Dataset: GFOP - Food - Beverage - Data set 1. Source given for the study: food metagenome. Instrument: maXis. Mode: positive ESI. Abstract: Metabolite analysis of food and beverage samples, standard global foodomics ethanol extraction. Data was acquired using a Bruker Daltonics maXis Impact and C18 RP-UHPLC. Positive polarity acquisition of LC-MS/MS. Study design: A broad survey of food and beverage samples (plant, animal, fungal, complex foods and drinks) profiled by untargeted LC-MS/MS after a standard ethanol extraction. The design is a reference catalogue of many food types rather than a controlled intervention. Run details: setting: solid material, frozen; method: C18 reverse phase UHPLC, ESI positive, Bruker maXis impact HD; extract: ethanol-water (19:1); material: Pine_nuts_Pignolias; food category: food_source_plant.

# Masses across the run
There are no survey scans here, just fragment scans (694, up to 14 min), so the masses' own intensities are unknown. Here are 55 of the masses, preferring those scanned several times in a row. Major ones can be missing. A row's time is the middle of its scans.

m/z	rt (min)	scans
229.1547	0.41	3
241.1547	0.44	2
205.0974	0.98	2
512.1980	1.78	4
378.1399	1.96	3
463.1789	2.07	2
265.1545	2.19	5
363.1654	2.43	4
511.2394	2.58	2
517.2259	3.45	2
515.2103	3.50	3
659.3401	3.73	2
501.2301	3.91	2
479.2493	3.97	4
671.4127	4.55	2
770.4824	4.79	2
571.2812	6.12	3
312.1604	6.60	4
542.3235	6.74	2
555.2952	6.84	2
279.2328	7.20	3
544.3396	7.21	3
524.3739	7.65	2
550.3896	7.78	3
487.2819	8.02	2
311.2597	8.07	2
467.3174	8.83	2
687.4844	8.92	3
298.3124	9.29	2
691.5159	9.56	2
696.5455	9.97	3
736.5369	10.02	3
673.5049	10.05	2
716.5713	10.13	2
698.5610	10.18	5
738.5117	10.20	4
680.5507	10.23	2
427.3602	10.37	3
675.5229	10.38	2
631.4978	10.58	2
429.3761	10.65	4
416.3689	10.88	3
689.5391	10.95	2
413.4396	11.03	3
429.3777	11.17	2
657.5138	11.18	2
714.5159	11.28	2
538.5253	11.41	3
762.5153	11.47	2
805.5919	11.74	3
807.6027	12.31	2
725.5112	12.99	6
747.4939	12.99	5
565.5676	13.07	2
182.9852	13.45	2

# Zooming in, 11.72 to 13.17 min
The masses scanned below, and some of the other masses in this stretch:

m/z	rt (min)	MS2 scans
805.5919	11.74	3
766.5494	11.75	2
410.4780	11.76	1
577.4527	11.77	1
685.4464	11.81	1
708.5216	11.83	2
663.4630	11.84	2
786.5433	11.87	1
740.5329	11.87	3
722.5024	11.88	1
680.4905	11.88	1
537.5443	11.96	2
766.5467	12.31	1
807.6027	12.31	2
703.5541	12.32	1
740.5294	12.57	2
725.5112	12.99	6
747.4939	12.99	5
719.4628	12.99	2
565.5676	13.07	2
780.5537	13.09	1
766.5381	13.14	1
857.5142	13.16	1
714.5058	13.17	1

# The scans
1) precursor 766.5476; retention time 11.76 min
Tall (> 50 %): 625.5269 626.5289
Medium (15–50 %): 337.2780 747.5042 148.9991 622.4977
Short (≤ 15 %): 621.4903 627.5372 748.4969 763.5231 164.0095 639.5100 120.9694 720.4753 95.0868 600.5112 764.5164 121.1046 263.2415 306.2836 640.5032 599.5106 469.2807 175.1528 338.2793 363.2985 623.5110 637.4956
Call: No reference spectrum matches. Formula: undetermined. Mass differences fit C2H8NO4P to 625.5269. Low-mass fragments fit 95.0868 C7H11+.

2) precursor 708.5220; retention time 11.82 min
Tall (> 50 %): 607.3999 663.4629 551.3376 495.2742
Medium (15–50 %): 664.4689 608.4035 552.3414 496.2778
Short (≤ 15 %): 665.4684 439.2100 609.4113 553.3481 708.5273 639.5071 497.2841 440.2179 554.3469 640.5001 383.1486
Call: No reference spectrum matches. Candidate ion formulas, none certain: C37H75NO9P+ 0.16. Mass differences fit C2H7N to 663.4629.

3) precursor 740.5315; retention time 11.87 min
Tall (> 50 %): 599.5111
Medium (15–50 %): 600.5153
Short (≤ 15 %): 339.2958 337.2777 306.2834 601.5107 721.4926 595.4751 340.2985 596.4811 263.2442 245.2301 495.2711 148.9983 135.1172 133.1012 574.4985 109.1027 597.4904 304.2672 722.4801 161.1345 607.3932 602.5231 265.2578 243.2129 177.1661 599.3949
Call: The ion is C41H75NO8P+.

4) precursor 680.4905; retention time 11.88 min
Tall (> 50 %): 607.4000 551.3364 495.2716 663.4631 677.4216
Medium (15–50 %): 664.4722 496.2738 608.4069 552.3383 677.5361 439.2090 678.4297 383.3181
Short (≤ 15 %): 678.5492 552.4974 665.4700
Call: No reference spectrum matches. Candidate ion formulas, none certain: C42H66NO6+ 0.55. If right, neutral C42H62O6, [M+NH4]+. Assuming C42H66NO6+: assigned ions: 663.4631 C42H63O6+, 607.4000 C38H55O6+, 551.3364 C34H47O6+, 495.2716 C30H39O6+, 383.3181 C23H43O4+. Mass differences fit NH3 to 663.4631.

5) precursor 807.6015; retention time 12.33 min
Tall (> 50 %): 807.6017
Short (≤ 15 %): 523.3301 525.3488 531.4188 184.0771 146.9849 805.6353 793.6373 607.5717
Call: Tentatively the lipid SM 41:6;O3 (C46H83N2O7P, [M+H]+).
Peak formulas, by exact mass:
146.9849 C4H4O4P+
184.0771 C12H10NO+
523.3301 C28H48N2O5P+
525.3488 C28H50N2O5P+
807.6017 precursor

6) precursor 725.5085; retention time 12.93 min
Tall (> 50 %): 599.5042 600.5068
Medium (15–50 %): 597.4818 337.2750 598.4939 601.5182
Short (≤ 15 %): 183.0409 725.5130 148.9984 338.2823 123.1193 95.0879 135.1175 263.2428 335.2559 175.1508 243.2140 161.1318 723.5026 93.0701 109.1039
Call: C41H74O8P+; most likely C41H73O8P as [M+H]+. No structure assigned.
Peak formulas, by exact mass:
93.0701 C7H9+
135.1175 C10H15+
161.1318 C12H17+
183.0409 C5H12O5P+
337.2750 C21H37O3+
598.4939 C39H66O4+•
599.5042 C39H67O4+
601.5182 C39H69O4+
725.5130 precursor

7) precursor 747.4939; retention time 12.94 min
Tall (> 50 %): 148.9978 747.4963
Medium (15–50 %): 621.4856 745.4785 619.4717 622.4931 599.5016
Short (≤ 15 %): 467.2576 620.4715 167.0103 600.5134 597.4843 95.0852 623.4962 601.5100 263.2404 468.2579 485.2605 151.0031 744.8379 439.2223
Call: Appears at about the same time as scan 6, and together they fit one molecule, C41H73O8P, as [M+H]+ there and [M+Na]+ here. CCCCCC=CCC=CCCCCCCCC(=O)OCC(COP(=O)(O)OCC)OC(=O)CCCCCCCC=CCC=CCCCCC or a close isomer (C41H73O8P, [M+Na]+).
Chance of each structure for C41H73O8P [M+Na]+:
CCCCCC=CCC=CCCCCCCCC(=O)OCC(COP(=O)(O)OCC)OC(=O)CCCCCCCC=CCC=CCCCCC: 21%
CCCCCC=CCC=CCC=CCC=CCCCC(=O)OC(COC(=O)CCCCCCCCCCCCCCC)COP(=O)(O)OCC: 9%
CCCCC=CCC=CCCCCCCCC(=O)OCC(COP(=O)(O)OCC)OC(=O)CCCCCCCC=CCC=CCCCCCC: 3%
something else: 67%
Peak formulas, by exact mass:
95.0852 C7H11+
148.9978 C2H7NaO4P+
747.4963 precursor

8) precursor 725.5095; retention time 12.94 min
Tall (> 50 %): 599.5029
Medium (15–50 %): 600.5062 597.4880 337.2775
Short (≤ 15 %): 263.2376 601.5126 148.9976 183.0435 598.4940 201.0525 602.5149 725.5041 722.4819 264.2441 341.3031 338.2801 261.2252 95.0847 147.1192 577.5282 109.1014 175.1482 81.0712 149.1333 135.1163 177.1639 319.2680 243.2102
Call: Appears at about the same time as scan 7, and the two masses fit one molecule, C41H73O8P, as [M+Na]+ there and [M+H]+ here. The ion is then C41H74O8P+.
Peak formulas, by exact mass:
201.0525 C5H14O6P+
263.2376 C18H31O+
599.5029 C39H67O4+

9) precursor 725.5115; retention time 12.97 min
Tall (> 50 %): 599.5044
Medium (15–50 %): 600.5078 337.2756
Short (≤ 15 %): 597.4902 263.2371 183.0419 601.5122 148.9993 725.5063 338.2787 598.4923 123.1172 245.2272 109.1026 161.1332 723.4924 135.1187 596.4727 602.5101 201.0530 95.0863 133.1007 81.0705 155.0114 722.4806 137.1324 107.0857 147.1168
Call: Comes out with scan 7, and together they fit one molecule, C41H73O8P, as [M+Na]+ there and [M+H]+ here. That would make the ion C41H74O8P+.
Peak formulas, by exact mass:
123.1172 C9H15+
148.9993 C4H6O4P+
183.0419 C5H12O5P+
263.2371 C18H31O+
337.2756 C21H37O3+
599.5044 C39H67O4+
725.5063 precursor

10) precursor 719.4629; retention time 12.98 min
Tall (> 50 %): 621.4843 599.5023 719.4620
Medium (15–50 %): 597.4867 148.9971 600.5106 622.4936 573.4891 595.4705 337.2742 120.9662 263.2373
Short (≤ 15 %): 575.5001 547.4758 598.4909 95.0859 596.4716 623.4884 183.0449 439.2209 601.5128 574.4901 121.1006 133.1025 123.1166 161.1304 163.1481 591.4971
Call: C39H69NaO8P+; most likely C39H69O8P as [M+Na]+. No structure assigned.
Peak formulas, by exact mass:
95.0859 C7H11+
121.1006 C9H13+
123.1166 C9H15+
133.1025 C10H13+
148.9971 C2H7NaO4P+
163.1481 C12H19+
183.0449 C12H7O2+
439.2209 C21H37NaO6P+
547.4758 C35H63O4+
595.4705 C37H64NaO4+
597.4867 C37H66NaO4+
599.5023 C37H68NaO4+
621.4843 C39H66NaO4+ (H3PO4 lost)
622.4936 C39H67NaO4+•
719.4620 precursor

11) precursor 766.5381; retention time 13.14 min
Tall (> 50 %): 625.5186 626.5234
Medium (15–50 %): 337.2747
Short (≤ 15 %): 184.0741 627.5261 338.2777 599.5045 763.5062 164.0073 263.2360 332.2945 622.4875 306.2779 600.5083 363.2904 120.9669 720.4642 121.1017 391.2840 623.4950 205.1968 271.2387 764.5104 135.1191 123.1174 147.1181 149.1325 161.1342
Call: The ion is C43H77NO8P+.

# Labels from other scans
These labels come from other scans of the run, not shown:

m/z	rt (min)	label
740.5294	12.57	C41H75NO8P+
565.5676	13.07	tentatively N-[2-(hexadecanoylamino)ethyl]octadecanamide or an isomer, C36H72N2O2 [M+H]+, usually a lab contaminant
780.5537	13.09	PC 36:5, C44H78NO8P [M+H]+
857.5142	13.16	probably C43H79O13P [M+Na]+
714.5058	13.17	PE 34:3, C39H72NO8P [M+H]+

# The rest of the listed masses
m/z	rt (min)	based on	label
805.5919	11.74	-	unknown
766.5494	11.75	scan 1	unknown
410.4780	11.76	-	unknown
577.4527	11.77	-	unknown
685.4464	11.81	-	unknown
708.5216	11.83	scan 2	unknown
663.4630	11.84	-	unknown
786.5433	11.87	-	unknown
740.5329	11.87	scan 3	probably C41H75NO8P+
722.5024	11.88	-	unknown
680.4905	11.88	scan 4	unknown
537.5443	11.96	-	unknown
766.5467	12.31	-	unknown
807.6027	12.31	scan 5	tentatively SM 41:6;O3, C46H83N2O7P [M+H]+
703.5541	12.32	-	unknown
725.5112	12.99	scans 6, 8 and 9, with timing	probably [M+H]+ of the molecule that gives 747.4939 (C41H73O8P)
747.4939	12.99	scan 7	CCCCCC=CCC=CCCCCCCCC(=O)OCC(COP(=O)(O)OCC)OC(=O)CCCCCCCC=CCC=CCCCCC or an isomer, C41H73O8P [M+Na]+
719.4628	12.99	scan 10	probably C39H69O8P [M+Na]+
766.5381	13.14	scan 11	probably C43H77NO8P+

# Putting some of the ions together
- At 12.99 min, 2 masses probably come from one molecule, CCCCCC=CCC=CCCCCCCCC(=O)OCC(COP(=O)(O)OCC)OC(=O)CCCCCCCC=CCC=CCCCCC or an isomer (C41H73O8P): 747.4939 [M+Na]+ and 725.5112 [M+H]+.